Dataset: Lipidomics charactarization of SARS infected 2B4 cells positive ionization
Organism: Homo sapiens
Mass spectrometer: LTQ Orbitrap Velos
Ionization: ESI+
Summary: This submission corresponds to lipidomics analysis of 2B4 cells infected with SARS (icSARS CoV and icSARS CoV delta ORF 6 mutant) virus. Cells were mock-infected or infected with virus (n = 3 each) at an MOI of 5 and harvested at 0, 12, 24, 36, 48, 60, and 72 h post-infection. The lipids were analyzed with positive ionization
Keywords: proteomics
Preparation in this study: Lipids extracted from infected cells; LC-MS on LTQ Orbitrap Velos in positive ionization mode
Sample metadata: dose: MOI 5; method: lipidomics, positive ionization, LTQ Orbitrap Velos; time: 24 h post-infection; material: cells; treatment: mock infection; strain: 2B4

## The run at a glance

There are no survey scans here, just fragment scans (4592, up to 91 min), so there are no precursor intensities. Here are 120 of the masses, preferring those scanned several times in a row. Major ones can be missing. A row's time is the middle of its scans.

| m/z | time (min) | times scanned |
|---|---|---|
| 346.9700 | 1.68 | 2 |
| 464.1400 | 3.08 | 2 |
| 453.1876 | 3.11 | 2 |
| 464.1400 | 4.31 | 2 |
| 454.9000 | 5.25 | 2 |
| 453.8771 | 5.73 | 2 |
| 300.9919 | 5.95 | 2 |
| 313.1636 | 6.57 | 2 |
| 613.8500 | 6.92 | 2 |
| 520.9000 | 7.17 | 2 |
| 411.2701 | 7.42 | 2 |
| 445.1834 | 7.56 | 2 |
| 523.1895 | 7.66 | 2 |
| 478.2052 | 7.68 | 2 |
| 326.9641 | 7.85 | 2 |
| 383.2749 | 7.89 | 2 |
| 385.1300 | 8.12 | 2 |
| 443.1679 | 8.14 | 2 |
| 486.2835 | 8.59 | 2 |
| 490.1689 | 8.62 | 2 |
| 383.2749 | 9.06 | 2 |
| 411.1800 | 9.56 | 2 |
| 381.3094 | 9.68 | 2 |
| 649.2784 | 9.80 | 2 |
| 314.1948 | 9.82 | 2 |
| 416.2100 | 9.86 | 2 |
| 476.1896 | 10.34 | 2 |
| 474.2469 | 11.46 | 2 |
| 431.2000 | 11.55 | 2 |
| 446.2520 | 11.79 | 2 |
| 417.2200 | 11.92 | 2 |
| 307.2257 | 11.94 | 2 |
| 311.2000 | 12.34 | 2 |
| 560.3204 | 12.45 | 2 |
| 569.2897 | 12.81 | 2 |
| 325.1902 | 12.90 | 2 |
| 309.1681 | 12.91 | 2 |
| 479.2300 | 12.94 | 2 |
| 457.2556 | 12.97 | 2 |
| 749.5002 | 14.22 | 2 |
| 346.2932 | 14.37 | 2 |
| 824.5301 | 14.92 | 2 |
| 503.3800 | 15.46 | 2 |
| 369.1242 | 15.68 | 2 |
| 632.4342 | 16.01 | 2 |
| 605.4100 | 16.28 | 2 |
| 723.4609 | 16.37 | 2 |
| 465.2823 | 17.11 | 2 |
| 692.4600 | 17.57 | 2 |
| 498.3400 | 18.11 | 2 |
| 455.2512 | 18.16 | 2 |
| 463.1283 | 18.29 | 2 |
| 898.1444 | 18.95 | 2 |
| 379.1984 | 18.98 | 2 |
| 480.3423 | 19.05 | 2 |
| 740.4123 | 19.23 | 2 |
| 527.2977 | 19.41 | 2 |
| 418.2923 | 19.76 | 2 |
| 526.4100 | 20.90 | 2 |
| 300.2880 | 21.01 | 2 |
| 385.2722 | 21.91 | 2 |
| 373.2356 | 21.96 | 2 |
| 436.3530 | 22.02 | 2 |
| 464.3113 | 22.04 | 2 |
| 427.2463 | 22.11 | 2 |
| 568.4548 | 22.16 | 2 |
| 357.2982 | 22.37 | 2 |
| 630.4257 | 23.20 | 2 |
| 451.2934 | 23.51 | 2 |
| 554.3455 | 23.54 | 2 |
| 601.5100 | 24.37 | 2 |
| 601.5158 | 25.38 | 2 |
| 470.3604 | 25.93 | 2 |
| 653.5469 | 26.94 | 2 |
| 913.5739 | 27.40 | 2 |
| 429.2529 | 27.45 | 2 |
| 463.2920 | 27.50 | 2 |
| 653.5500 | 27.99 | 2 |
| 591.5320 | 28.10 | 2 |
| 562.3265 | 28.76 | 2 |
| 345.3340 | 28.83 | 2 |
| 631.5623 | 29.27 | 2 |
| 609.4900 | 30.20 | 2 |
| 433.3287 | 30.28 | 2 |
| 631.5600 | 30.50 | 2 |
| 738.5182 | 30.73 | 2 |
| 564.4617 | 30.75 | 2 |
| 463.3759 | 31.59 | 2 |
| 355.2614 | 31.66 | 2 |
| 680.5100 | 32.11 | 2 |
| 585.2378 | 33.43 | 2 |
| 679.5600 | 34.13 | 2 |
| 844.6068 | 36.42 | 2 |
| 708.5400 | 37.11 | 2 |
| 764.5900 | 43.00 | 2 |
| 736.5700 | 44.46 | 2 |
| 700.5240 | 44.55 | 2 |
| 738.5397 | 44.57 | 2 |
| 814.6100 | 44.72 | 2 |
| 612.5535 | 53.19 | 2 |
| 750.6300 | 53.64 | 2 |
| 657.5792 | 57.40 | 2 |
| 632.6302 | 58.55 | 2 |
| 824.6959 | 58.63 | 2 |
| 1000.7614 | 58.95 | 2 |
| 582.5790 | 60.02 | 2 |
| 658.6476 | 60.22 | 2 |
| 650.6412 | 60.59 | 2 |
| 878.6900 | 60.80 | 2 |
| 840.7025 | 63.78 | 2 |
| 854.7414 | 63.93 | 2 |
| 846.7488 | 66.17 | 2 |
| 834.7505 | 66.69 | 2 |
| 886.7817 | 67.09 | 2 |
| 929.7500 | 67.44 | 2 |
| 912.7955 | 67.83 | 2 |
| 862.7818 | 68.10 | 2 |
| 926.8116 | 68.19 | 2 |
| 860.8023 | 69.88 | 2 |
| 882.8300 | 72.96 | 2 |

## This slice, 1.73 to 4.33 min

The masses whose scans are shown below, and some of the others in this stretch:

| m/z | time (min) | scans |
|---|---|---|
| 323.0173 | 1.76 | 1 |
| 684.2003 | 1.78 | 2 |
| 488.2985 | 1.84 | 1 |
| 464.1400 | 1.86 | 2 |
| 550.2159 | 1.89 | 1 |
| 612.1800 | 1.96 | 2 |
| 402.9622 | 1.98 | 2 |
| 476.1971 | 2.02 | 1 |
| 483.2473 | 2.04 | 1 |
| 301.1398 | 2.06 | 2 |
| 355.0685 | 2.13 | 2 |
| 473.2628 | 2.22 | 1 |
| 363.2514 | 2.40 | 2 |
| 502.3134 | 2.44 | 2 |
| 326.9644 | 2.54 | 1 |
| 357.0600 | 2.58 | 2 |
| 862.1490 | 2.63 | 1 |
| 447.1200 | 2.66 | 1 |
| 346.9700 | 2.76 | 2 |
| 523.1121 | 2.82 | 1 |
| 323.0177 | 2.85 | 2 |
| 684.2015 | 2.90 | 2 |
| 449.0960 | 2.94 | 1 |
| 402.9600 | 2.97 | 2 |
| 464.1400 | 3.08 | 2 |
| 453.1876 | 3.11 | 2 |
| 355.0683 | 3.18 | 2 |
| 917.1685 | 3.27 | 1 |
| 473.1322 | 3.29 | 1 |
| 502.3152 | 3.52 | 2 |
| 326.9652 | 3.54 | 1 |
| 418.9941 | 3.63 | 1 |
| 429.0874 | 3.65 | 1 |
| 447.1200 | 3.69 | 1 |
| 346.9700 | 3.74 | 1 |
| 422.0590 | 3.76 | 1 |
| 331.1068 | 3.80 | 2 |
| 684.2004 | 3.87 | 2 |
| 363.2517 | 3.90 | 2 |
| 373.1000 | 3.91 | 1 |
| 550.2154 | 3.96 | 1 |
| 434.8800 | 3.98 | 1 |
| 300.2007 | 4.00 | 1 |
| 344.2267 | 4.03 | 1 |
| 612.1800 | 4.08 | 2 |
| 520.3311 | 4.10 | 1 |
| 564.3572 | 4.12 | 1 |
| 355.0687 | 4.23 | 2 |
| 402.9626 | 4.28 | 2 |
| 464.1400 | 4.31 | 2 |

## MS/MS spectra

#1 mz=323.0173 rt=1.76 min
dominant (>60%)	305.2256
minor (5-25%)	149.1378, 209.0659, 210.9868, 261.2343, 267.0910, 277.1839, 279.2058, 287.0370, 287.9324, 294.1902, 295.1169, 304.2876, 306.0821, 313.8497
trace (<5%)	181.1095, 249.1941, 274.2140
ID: Best ion formula, uncertain: C9H13N2O7P2+. Some main peaks are unassigned, so the spectrum may be mixed.

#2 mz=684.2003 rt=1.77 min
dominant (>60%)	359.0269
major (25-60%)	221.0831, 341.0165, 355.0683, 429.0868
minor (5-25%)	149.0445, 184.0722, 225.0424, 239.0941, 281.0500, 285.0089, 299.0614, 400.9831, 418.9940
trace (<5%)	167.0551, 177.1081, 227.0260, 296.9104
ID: Likely siloxane background ion.

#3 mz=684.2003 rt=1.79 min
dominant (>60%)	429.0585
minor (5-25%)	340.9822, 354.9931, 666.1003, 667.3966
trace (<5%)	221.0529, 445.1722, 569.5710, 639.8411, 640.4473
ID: Likely siloxane background ion. A better scan would help confirm this.

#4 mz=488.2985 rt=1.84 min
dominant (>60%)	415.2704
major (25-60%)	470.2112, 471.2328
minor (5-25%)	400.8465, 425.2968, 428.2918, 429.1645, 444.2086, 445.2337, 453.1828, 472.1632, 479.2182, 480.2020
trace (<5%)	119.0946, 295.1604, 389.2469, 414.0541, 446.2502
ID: Best ion formula, uncertain: C28H42NO6+. Some main peaks are unassigned, so the spectrum may be mixed.

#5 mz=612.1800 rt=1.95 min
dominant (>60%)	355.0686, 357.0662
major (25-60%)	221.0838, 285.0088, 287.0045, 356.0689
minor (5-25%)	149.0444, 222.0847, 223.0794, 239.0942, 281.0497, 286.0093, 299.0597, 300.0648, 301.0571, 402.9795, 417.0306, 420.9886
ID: Likely siloxane background ion. A better scan would help confirm this.

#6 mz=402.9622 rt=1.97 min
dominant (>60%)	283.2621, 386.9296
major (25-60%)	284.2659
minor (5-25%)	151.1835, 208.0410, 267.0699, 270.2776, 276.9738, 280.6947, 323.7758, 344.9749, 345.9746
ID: Likely inorganic or metal-containing ion. A better scan would help confirm this.

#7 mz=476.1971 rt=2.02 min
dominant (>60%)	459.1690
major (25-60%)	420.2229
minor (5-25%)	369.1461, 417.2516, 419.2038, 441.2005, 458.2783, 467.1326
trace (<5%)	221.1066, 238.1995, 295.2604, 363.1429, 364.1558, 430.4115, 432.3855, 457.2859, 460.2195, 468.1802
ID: Tentative formulas, best first: C25H29F3N3OS+, score 0.14. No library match.

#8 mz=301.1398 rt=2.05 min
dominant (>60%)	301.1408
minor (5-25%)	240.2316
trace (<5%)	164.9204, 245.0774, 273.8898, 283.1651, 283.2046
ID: Best ion formula, uncertain: C16H22NaO4+.

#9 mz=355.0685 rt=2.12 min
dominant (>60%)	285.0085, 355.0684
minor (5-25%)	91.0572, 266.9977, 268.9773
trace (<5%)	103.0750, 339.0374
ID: Likely siloxane background ion.

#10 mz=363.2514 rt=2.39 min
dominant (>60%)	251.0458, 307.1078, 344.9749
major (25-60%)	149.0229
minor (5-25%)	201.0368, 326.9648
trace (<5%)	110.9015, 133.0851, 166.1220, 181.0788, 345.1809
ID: Best ion formula, uncertain: C22H35O4+. Some main peaks are unassigned, so the spectrum may be mixed.

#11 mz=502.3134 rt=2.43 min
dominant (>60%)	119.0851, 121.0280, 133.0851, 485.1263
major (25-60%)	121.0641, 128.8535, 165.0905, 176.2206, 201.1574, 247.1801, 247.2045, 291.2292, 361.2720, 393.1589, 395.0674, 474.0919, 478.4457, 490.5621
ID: Best ion formula, uncertain: C29H44NO6+.

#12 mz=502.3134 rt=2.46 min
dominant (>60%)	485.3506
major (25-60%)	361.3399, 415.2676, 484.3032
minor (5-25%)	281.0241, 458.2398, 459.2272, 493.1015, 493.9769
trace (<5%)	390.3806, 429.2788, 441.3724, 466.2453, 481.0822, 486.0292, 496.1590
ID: Best ion formula, uncertain: C29H44NO6+. A better scan would help confirm this. Some main peaks are unassigned, so the spectrum may be mixed.

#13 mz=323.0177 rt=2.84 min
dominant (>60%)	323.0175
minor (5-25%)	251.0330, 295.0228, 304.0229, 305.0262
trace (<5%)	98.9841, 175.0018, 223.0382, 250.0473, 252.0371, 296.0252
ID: C9H13N2O7P2+; most likely C9H12N2O7P2 as [M+H]+. No structure assigned. A better scan would help confirm this.
Possible structures for C9H12N2O7P2 [M+H]+ (probability):
Minodronic acid, O=P(O)(O)C(O)(Cc1cnc2ccccn12)P(=O)(O)O, p=0.37
something else, p=0.63
Assigned peaks:
323.0175 = precursor
295.0228 = C8H13N2O6P2+
251.0330 = C7H13N2O4P2+
223.0382 = C6H13N2O3P2+
98.9841 = H4O4P+

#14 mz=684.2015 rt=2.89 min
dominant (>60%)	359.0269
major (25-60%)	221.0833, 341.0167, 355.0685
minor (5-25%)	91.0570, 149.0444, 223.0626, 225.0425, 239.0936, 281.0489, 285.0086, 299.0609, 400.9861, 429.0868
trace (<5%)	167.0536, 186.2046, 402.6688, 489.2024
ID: Likely siloxane background ion.

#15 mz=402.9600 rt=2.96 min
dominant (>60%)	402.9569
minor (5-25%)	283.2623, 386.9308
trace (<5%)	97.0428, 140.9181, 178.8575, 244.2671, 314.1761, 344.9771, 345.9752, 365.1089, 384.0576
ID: Likely inorganic or metal-containing ion.

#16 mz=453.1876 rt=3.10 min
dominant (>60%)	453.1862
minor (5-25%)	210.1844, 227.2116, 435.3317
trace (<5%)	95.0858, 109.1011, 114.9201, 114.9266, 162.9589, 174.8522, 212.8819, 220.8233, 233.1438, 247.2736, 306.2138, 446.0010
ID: Small ions: 109.1011 C8H13+, 95.0858 C7H11+. No formula scored well. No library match.

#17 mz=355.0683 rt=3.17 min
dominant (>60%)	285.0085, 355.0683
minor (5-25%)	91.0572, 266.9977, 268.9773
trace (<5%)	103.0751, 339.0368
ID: Likely siloxane background ion.

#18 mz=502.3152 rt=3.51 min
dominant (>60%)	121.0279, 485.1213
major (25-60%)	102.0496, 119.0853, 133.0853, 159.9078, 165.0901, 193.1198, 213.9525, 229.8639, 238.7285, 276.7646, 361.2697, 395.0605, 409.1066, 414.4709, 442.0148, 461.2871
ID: Small ions: 133.0853 C6H13O3+, 119.0853 C9H11+. No formula scored well. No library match.

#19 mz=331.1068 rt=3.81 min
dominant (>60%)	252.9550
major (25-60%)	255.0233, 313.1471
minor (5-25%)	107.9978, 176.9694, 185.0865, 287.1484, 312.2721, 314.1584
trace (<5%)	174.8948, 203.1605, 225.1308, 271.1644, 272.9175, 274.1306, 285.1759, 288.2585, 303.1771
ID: Best ion formula, uncertain: C20H15N2O3+. A better scan would help confirm this. Some main peaks are unassigned, so the spectrum may be mixed.

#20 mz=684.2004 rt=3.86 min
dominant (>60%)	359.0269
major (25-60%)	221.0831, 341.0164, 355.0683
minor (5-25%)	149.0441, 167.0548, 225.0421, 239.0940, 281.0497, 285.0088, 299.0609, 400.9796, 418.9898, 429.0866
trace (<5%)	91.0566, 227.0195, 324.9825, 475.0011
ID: Likely siloxane background ion.

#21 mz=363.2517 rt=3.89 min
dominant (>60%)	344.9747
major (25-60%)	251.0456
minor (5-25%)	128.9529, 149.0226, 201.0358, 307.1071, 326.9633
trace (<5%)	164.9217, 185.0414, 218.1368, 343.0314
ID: Best ion formula, uncertain: C22H35O4+. Some main peaks are unassigned, so the spectrum may be mixed.

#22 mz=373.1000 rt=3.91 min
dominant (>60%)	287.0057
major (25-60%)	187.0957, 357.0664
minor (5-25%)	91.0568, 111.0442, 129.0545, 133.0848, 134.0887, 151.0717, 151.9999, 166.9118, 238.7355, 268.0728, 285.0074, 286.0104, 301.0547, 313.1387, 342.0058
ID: Small ions: 129.0545 C6H9O3+, 111.0442 C6H7O2+. No formula scored well. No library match.

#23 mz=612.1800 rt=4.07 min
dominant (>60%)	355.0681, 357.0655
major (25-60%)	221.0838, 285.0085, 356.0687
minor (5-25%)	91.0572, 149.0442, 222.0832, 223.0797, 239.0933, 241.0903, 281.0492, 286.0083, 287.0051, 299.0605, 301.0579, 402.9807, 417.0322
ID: Likely siloxane background ion. A better scan would help confirm this.

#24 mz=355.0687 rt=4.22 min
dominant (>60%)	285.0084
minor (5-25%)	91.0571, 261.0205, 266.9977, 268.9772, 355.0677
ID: Likely siloxane background ion.

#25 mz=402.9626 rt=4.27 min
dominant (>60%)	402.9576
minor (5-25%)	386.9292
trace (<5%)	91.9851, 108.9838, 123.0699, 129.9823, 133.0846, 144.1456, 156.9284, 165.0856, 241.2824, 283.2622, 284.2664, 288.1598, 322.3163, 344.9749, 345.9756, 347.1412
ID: Likely inorganic or metal-containing ion.

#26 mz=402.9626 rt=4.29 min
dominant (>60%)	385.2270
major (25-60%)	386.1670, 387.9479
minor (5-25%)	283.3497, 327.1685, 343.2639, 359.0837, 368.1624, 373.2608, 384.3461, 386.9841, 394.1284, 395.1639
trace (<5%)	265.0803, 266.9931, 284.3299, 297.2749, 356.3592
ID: Likely inorganic or metal-containing ion. A better scan would help confirm this.

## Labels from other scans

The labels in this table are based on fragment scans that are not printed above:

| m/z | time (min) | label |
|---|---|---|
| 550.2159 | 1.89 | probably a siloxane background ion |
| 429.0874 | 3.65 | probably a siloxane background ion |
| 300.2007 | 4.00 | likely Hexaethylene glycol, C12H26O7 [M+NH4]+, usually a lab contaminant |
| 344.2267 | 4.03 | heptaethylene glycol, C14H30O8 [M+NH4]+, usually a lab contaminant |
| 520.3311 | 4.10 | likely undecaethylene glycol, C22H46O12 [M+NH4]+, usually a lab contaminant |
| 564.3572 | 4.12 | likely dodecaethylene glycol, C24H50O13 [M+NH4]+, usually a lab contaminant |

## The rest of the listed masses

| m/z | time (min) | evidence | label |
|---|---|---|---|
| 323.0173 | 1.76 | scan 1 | tentatively C9H13N2O7P2+ (the spectrum may be mixed) |
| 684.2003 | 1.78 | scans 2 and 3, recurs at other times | probably a siloxane background ion (perhaps background, or a peak's tail) |
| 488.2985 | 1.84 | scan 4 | tentatively C28H42NO6+ (the spectrum may be mixed) |
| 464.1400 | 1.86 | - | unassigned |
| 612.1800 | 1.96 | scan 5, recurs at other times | probably a siloxane background ion (perhaps background, or a peak's tail) |
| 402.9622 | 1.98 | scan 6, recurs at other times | probably an inorganic or metal-containing ion (perhaps background, or a peak's tail) |
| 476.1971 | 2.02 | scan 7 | unassigned |
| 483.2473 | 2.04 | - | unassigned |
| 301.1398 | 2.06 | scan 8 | tentatively C16H22NaO4+ |
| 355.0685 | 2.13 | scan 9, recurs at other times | probably a siloxane background ion (perhaps background, or a peak's tail) |
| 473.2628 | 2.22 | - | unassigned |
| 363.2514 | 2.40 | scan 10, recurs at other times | tentatively C22H35O4+ (the spectrum may be mixed) (perhaps background, or a peak's tail) |
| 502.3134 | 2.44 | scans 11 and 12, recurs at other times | tentatively C29H44NO6+ (perhaps background, or a peak's tail) |
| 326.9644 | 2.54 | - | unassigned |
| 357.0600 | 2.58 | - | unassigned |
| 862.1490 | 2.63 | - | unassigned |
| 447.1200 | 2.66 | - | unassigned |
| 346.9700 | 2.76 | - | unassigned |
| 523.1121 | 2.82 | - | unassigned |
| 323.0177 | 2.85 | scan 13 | probably C9H12N2O7P2 [M+H]+ |
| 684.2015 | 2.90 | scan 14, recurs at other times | probably a siloxane background ion (perhaps background, or a peak's tail) |
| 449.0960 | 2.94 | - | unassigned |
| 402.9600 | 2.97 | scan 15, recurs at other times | probably an inorganic or metal-containing ion (perhaps background, or a peak's tail) |
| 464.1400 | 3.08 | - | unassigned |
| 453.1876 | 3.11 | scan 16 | unassigned |
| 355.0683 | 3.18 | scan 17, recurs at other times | probably a siloxane background ion (perhaps background, or a peak's tail) |
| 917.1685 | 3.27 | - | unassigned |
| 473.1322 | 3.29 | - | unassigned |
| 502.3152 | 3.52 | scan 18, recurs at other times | unassigned (perhaps background, or a peak's tail) |
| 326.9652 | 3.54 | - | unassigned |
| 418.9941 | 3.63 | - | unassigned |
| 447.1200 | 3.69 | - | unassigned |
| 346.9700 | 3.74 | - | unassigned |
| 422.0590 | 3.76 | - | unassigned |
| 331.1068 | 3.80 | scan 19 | tentatively C20H15N2O3+ (the spectrum may be mixed) |
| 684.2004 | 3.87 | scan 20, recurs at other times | probably a siloxane background ion (perhaps background, or a peak's tail) |
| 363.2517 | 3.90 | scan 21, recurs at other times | tentatively C22H35O4+ (the spectrum may be mixed) (perhaps background, or a peak's tail) |
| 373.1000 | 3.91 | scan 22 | unassigned |
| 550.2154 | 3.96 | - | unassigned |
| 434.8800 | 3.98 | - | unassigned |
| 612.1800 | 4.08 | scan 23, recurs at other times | probably a siloxane background ion (perhaps background, or a peak's tail) |
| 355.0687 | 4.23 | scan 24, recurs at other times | probably a siloxane background ion (perhaps background, or a peak's tail) |
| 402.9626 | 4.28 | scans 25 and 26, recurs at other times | probably an inorganic or metal-containing ion (perhaps background, or a peak's tail) |
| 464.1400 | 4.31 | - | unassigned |